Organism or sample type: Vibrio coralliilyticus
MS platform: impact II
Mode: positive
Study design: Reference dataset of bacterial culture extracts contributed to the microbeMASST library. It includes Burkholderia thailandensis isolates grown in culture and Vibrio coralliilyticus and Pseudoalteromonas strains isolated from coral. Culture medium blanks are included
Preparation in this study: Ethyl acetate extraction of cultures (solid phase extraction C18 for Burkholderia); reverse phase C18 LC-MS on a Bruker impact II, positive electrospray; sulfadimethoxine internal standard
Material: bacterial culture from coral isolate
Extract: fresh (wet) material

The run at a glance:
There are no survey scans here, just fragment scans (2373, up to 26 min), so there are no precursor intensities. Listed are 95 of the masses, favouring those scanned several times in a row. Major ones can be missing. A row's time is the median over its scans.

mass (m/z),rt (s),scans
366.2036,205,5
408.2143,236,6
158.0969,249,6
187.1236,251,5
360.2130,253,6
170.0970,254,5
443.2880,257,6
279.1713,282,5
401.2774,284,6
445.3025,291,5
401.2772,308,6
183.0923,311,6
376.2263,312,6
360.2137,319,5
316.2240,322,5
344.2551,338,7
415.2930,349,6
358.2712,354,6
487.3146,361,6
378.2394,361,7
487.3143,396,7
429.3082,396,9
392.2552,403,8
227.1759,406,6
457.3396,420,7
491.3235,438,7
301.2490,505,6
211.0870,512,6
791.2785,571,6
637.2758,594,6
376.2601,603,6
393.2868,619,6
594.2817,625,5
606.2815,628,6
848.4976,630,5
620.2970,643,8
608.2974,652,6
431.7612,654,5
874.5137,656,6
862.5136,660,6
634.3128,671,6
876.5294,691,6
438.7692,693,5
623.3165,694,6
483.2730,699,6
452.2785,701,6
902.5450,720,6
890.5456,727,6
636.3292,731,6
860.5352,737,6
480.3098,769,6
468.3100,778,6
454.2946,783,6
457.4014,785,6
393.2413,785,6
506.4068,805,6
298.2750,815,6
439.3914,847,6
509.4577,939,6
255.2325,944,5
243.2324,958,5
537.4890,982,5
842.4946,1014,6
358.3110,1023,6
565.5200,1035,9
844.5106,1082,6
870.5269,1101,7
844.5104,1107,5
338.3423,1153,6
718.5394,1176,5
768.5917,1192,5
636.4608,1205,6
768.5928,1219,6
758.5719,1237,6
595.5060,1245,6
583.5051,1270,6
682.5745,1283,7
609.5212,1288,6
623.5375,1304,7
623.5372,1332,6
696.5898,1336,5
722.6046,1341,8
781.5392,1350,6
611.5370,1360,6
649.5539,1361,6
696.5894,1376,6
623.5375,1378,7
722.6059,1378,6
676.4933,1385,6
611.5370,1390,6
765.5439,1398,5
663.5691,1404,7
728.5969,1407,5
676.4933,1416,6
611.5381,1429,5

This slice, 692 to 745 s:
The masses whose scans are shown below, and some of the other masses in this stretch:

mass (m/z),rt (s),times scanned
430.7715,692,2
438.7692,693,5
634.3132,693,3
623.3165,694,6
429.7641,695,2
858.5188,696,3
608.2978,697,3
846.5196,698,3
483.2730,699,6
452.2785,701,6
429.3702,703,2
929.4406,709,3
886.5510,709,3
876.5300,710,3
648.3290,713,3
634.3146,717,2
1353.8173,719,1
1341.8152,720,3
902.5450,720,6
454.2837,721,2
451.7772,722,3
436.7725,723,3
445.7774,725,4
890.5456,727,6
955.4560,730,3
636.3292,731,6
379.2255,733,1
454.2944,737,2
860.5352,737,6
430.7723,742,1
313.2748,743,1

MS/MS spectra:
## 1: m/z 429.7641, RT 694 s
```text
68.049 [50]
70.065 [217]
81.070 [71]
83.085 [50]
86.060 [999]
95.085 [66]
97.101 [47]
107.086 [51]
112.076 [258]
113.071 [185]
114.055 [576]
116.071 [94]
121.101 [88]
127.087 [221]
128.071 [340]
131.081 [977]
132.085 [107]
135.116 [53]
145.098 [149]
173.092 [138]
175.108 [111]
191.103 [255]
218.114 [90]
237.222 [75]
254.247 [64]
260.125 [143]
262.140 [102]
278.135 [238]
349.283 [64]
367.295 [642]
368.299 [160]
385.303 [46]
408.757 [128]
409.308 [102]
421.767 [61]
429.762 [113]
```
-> Small ions: 173.092 C7H13N2O3+, 131.081 C5H11N2O2+, 128.071 C6H10NO2+, 127.087 C6H11N2O+, 121.101 C9H13+, 116.071 C5H10NO2+, 114.055 C5H8NO2+, 113.071 C5H9N2O+, 112.076 C6H10NO+, 107.086 C8H11+, 86.060 C4H8NO+, 83.085 C6H11+, 81.070 C6H9+, 70.065 C4H8N+, 68.049 C4H6N+. Formula: undetermined. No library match.

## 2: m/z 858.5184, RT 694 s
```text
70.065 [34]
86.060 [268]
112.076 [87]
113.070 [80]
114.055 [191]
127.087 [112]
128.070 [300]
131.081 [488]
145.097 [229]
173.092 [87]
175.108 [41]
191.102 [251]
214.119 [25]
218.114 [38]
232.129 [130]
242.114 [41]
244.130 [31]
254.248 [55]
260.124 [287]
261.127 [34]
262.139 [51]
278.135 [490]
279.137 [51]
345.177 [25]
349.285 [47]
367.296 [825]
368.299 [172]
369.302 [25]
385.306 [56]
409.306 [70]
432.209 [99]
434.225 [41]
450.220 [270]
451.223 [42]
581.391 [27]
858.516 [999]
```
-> C40H72N7O13+; most likely C40H71N7O13 as [M+H]+. No structure assigned. Likely class: Carboxylic acids and derivatives.
Assigned peaks: 70.065 C4H8N+; 86.060 C4H8NO+; 112.076 C6H10NO+; 113.070 C5H9N2O+; 114.055 C5H8NO2+; 127.087 C6H11N2O+; 128.070 C6H10NO2+; 131.081 C5H11N2O2+; 145.097 C6H13N2O2+; 173.092 C7H13N2O3+; 175.108 C7H15N2O3+; 191.102 C7H15N2O4+; 218.114 C8H16N3O4+; 232.129 C9H18N3O4+; 242.114 C11H12N7+; 254.248 C16H32NO+; 260.124 C10H18N3O5+; 262.139 C10H20N3O5+; 349.285 C21H37N2O2+; 367.296 C21H39N2O3+; 434.225 C17H32N5O8+; 858.516 C40H72N7O13+ (precursor)
Candidates for C40H71N7O13 [M+H]+, with the chance of each: 0.21 CCCCCCC=CCCCCCCCC(=O)NC(CCCN(O)C(C)=O)C(=O)NC(CCCN(O)C(C)=O)C(=O)NC(CO)C(=O)NC(CCCN(O)C(C)=O)C(=O)O (in silico); 0.79 none of these

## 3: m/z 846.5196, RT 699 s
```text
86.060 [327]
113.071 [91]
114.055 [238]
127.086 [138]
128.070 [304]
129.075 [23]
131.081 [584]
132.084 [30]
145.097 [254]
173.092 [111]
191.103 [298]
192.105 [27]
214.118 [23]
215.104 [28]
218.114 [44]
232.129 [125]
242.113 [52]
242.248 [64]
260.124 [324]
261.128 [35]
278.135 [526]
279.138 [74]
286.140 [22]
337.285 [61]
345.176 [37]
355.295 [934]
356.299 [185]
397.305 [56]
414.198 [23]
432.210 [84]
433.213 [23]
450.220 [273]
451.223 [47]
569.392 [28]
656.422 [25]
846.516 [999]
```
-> C39H72N7O13+; most likely C39H71N7O13 as [M+H]+. No structure assigned. Likely class: Carboxylic acids and derivatives.
Assigned peaks: 86.060 C4H8NO+; 113.071 C5H9N2O+; 114.055 C5H8NO2+; 127.086 C6H11N2O+; 128.070 C6H10NO2+; 131.081 C5H11N2O2+; 145.097 C6H13N2O2+; 173.092 C7H13N2O3+; 218.114 C8H16N3O4+; 232.129 C9H18N3O4+; 242.113 C10H16N3O4+; 242.248 C15H32NO+; 260.124 C10H18N3O5+; 337.285 C20H37N2O2+; 355.295 C20H39N2O3+; 397.305 C22H41N2O4+; 432.210 C17H30N5O8+; 846.516 C39H72N7O13+ (precursor)
Candidates for C39H71N7O13 [M+H]+, with the chance of each: 0.11 CCCCCCCCCCCCCCC(=O)NC(CCCN(O)C(C)=O)C(=O)NC(CCCN(O)C(C)=O)C(=O)NC(CO)C(=O)NC(CCCN(O)C(C)=O)C(=O)O (in silico); 0.06 CC(=O)N(O)CCCC(NC(=O)C(CO)NC(=O)C(CCCN(O)C(C)=O)NC(=O)C(CCCN(O)C(C)=O)NC(=O)CCCCCCCCCCCC(C)C)C(=O)O (in silico); 0.03 CCC(C)CCCCCCCCCCC(=O)NC(CCCN(O)C(C)=O)C(=O)NC(CCCN(O)C(C)=O)C(=O)NC(CO)C(=O)NC(CCCN(O)C(C)=O)C(=O)O (in silico); 0.80 none of these

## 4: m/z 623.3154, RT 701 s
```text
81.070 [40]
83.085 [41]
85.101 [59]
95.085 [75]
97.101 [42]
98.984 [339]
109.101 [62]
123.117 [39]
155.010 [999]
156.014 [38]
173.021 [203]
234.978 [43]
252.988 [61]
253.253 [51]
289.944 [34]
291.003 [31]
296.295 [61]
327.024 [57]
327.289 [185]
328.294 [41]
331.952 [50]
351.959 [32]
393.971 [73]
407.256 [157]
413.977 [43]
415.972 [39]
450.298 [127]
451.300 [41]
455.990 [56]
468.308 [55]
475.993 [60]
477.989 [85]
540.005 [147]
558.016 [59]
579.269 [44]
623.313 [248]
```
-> Small ions: 109.101 C8H13+, 95.085 C7H11+, 85.101 C6H13+. Formula: undetermined. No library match.

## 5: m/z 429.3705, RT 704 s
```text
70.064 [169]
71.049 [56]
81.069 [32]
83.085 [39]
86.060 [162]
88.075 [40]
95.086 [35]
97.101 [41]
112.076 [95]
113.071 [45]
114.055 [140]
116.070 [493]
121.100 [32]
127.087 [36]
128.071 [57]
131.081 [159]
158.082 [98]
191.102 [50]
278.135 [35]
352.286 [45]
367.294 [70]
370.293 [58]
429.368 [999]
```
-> Best ion formula, uncertain: C24H49N2O4+. Likely class: Carboxylic acids and derivatives. This scan alone may not settle the call.
Assigned peaks: 70.064 C4H8N+; 71.049 C4H7O+; 81.069 C6H9+; 83.085 C6H11+; 86.060 C4H8NO+; 88.075 C4H10NO+; 95.086 C7H11+; 97.101 C7H13+; 112.076 C6H10NO+; 113.071 C5H9N2O+; 114.055 C5H8NO2+; 116.070 C5H10NO2+; 121.100 C9H13+; 127.087 C6H11N2O+; 128.071 C6H10NO2+; 131.081 C5H11N2O2+; 158.082 C7H12NO3+; 191.102 C7H15N2O4+; 352.286 C21H38NO3+; 367.294 C21H39N2O3+; 370.293 C21H40NO4+ loss of C3H9N; 429.368 C24H49N2O4+ (precursor)

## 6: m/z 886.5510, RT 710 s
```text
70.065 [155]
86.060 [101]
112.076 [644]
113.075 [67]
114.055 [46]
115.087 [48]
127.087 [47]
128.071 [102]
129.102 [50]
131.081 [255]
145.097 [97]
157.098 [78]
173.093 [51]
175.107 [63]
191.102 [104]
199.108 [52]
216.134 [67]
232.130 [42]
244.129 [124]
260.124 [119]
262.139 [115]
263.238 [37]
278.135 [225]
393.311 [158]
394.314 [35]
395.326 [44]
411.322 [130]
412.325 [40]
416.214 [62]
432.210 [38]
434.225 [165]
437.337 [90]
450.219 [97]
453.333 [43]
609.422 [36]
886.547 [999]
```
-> Small ions: 145.097 C6H13N2O2+, 131.081 C5H11N2O2+, 128.071 C6H10NO2+, 127.087 C6H11N2O+, 115.087 C5H11N2O+, 114.055 C5H8NO2+, 112.076 C6H10NO+, 86.060 C4H8NO+, 70.065 C4H8N+. Formula: undetermined. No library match.

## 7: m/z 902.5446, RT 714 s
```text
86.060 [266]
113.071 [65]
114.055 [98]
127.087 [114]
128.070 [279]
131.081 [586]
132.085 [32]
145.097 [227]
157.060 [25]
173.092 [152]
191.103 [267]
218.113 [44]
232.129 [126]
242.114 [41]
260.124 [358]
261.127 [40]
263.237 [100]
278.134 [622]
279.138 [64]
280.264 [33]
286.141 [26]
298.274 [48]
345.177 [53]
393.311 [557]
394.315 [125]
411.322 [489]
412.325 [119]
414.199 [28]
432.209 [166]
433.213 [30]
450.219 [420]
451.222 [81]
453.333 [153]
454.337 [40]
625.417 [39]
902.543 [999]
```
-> C42H76N7O14+; most likely C42H75N7O14 as [M+H]+. No structure assigned.
Assigned peaks: 86.060 C4H8NO+; 113.071 C5H9N2O+; 114.055 C5H8NO2+; 127.087 C6H11N2O+; 128.070 C6H10NO2+; 131.081 C5H11N2O2+; 145.097 C6H13N2O2+; 157.060 C6H9N2O3+; 173.092 C7H13N2O3+; 191.103 C7H15N2O4+; 218.113 C8H16N3O4+; 232.129 C9H18N3O4+; 260.124 C10H18N3O5+; 263.237 C18H31O+; 278.134 C10H20N3O6+; 280.264 C18H34NO+; 298.274 C18H36NO2+; 345.177 C14H25N4O6+; 393.311 C23H41N2O3+; 414.199 C17H28N5O7+; 902.543 C42H76N7O14+ (precursor)
Candidates for C42H75N7O14 [M+H]+, with the chance of each: 0.11 CCCCCCC=CCCCCCCCC(O)CC(=O)NC(CCCN(O)C(C)=O)C(=O)NC(CCCN(O)C(C)=O)C(=O)NC(CO)C(=O)NC(CCCN(O)C(C)=O)C(=O)O (in silico); 0.89 none of these

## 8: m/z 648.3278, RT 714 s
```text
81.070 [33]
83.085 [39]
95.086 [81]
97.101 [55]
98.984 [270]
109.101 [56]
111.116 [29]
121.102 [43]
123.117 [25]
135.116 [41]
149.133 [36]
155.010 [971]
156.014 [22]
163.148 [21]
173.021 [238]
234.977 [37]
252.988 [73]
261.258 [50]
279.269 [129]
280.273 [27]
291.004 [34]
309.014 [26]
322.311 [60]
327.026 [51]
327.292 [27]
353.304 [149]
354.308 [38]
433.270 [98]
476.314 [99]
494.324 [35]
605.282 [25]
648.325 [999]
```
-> Small ions: 109.101 C8H13+, 97.101 C7H13+, 95.086 C7H11+. Formula: undetermined. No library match.

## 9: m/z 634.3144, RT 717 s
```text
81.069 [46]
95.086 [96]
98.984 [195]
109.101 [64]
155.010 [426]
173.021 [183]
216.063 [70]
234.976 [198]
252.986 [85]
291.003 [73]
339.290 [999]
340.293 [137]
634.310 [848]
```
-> Best ion formula, uncertain: C26H54NO12P2+.
Assigned peaks: 81.069 C6H9+; 95.086 C7H11+; 98.984 H4O4P+; 109.101 C8H13+; 155.010 C3H8O5P+; 173.021 C3H10O6P+; 216.063 C5H15NO6P+; 234.976 C3H9O8P2+; 291.003 C6H13O9P2+; 339.290 C21H39O3+; 634.310 C26H54NO12P2+ (precursor)

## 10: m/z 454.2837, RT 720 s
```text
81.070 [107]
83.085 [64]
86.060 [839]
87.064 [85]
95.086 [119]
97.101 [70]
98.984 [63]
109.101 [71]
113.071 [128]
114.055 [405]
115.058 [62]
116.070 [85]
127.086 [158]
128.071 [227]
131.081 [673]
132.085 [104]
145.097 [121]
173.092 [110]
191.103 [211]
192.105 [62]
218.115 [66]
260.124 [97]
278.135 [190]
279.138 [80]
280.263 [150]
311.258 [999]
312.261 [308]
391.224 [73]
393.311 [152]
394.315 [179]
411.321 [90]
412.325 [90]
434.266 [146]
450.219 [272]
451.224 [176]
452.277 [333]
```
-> Small ions: 173.092 C7H13N2O3+, 145.097 C6H13N2O2+, 131.081 C5H11N2O2+, 128.071 C6H10NO2+, 116.070 C5H10NO2+, 114.055 C5H8NO2+, 113.071 C5H9N2O+, 109.101 C8H13+, 97.101 C7H13+, 95.086 C7H11+, 86.060 C4H8NO+, 83.085 C6H11+, 81.070 C6H9+. Formula: undetermined. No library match.

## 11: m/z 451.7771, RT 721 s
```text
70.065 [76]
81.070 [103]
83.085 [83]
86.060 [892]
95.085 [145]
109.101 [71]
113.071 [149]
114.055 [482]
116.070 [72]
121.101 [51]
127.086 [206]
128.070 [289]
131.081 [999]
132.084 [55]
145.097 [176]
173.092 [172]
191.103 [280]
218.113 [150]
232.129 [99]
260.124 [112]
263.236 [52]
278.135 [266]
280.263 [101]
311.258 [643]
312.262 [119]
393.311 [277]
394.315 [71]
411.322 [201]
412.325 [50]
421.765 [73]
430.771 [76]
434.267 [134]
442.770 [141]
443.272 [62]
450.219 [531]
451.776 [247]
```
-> Small ions: 173.092 C7H13N2O3+, 145.097 C6H13N2O2+, 131.081 C5H11N2O2+, 128.070 C6H10NO2+, 127.086 C6H11N2O+, 121.101 C9H13+, 116.070 C5H10NO2+, 114.055 C5H8NO2+, 113.071 C5H9N2O+, 109.101 C8H13+, 95.085 C7H11+, 86.060 C4H8NO+, 83.085 C6H11+, 81.070 C6H9+, 70.065 C4H8N+. Formula: undetermined. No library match.

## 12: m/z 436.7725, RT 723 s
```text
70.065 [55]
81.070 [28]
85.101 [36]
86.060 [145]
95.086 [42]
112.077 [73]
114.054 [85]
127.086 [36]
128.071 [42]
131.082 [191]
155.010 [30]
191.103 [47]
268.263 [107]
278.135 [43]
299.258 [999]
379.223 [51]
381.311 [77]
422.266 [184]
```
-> Small ions: 131.082 C5H11N2O2+, 114.054 C5H8NO2+, 86.060 C4H8NO+, 70.065 C4H8N+. Formula: undetermined. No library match.

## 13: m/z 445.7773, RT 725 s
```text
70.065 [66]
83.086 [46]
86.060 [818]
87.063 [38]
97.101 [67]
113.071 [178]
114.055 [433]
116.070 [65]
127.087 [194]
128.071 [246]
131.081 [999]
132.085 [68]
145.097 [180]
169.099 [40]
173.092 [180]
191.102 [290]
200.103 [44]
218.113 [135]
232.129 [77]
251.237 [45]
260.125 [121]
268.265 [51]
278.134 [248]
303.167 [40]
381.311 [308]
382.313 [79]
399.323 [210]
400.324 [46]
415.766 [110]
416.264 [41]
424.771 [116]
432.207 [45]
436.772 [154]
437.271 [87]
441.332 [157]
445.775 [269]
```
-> Neutral losses: CH2O to 415.766. Small ions: 173.092 C7H13N2O3+, 145.097 C6H13N2O2+, 131.081 C5H11N2O2+, 128.071 C6H10NO2+, 127.087 C6H11N2O+, 116.070 C5H10NO2+, 114.055 C5H8NO2+, 113.071 C5H9N2O+, 97.101 C7H13+, 86.060 C4H8NO+, 70.065 C4H8N+. Formula: undetermined. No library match.

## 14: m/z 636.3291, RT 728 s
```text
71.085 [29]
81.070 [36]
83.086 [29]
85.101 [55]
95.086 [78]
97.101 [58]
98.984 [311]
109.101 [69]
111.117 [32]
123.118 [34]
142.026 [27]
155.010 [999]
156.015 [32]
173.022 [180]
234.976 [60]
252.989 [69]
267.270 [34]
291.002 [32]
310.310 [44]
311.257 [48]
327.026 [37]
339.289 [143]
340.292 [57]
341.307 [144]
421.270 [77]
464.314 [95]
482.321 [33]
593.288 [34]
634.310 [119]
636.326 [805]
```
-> Small ions: 109.101 C8H13+, 97.101 C7H13+, 95.086 C7H11+, 85.101 C6H13+. Formula: undetermined. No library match.

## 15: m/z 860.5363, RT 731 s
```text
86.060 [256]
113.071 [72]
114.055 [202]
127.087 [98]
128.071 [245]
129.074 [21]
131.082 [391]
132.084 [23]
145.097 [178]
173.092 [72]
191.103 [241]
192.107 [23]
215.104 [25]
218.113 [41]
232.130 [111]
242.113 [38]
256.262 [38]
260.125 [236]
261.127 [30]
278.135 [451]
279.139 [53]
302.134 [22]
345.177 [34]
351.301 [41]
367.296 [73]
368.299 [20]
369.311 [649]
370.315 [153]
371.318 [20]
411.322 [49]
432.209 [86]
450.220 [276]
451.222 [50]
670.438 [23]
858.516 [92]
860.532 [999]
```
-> C40H74N7O13+; most likely C40H73N7O13 as [M+H]+. No structure assigned.
Assigned peaks: 86.060 C4H8NO+; 113.071 C5H9N2O+; 114.055 C5H8NO2+; 127.087 C6H11N2O+; 128.071 C6H10NO2+; 131.082 C5H11N2O2+; 145.097 C6H13N2O2+; 173.092 C7H13N2O3+; 218.113 C8H16N3O4+; 242.113 C10H16N3O4+; 260.125 C11H14N7O+; 345.177 C14H25N4O6+; 351.301 C21H39N2O2+; 367.296 C21H39N2O3+; 369.311 C21H41N2O3+; 432.209 C17H30N5O8+; 860.532 C40H74N7O13+ (precursor)
Candidates for C40H73N7O13 [M+H]+, with the chance of each: 0.20 CCCCCCCCCCCCCCCC(=O)NC(CCCN(O)C(C)=O)C(=O)NC(CCCN(O)C(C)=O)C(=O)NC(CO)C(=O)NC(CCCN(O)C(C)=O)C(=O)O (in silico); 0.80 none of these

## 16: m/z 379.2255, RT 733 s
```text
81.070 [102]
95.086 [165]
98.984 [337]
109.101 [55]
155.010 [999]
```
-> Best ion formula, uncertain: C18H36O6P+.
Assigned peaks: 81.070 C6H9+; 95.086 C7H11+; 98.984 H4O4P+; 109.101 C8H13+; 155.010 C3H8O5P+

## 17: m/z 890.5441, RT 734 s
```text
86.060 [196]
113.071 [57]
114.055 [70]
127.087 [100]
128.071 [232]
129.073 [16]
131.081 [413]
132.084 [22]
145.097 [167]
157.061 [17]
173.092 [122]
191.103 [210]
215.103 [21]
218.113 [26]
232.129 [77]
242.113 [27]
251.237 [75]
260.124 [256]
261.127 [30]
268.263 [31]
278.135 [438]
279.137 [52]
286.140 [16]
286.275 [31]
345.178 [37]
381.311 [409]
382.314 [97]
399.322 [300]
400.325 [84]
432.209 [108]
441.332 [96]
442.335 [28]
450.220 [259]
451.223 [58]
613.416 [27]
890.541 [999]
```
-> C41H76N7O14+; most likely C41H75N7O14 as [M+H]+. No structure assigned.
Assigned peaks: 86.060 C4H8NO+; 113.071 C5H9N2O+; 114.055 C5H8NO2+; 127.087 C6H11N2O+; 128.071 C6H10NO2+; 131.081 C5H11N2O2+; 145.097 C6H13N2O2+; 173.092 C7H13N2O3+; 191.103 C7H15N2O4+; 215.103 C9H15N2O4+; 218.113 C8H16N3O4+; 232.129 C9H18N3O4+; 242.113 C10H16N3O4+; 251.237 C17H31O+; 260.124 C10H18N3O5+; 268.263 C17H34NO+; 286.275 C17H36NO2+; 381.311 C22H41N2O3+; 432.209 C17H30N5O8+; 890.541 C41H76N7O14+ (precursor)
Candidates for C41H75N7O14 [M+H]+, with the chance of each: 0.14 CCCCCCCCCCCCCCC(O)CC(=O)NC(CCCN(O)C(C)=O)C(=O)NC(CCCN(O)C(C)=O)C(=O)NC(CO)C(=O)NC(CCCN(O)C(C)=O)C(=O)O (in silico); 0.86 none of these

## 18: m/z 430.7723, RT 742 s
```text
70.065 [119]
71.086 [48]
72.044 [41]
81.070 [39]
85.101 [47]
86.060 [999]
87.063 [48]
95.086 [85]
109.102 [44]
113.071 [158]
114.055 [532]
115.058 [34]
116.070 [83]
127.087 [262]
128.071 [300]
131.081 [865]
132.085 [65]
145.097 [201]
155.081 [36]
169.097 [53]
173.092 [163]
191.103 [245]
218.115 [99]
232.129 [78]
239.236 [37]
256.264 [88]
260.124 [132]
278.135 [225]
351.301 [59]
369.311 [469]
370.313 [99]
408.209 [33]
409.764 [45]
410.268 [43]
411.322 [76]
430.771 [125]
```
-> Small ions: 173.092 C7H13N2O3+, 169.097 C8H13N2O2+, 145.097 C6H13N2O2+, 131.081 C5H11N2O2+, 128.071 C6H10NO2+, 127.087 C6H11N2O+, 116.070 C5H10NO2+, 114.055 C5H8NO2+, 113.071 C5H9N2O+, 95.086 C7H11+, 86.060 C4H8NO+, 70.065 C4H8N+. Formula: undetermined. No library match.

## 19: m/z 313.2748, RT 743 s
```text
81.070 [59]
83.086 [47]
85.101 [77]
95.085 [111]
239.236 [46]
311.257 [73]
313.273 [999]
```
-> Composition C19H37O3+; not identified further.
Assigned peaks: 81.070 C6H9+; 83.086 C6H11+; 85.101 C6H13+; 95.085 C7H11+; 239.236 C16H31O+ loss of C3H6O2; 313.273 C19H37O3+ (precursor)

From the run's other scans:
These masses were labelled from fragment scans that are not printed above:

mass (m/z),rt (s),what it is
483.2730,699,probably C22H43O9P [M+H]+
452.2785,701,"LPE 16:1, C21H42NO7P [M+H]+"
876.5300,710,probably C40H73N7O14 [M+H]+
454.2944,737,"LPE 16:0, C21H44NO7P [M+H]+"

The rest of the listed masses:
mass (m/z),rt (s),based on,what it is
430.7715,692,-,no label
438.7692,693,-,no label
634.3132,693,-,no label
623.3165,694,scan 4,no label
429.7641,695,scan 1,no label
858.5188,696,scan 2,probably C40H71N7O13 [M+H]+
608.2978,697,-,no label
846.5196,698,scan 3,probably C39H71N7O13 [M+H]+
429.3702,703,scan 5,tentatively C24H49N2O4+
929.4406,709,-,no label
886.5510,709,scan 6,no label
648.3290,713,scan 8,no label
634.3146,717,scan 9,tentatively C26H54NO12P2+
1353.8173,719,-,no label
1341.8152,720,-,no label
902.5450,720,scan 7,probably C42H75N7O14 [M+H]+
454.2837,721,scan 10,no label
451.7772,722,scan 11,no label
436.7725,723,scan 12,no label
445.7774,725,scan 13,no label
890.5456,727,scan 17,probably C41H75N7O14 [M+H]+
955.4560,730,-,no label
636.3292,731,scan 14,no label
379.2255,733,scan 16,tentatively C18H36O6P+
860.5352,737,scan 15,probably C40H73N7O13 [M+H]+
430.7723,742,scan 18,no label
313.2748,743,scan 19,C19H37O3+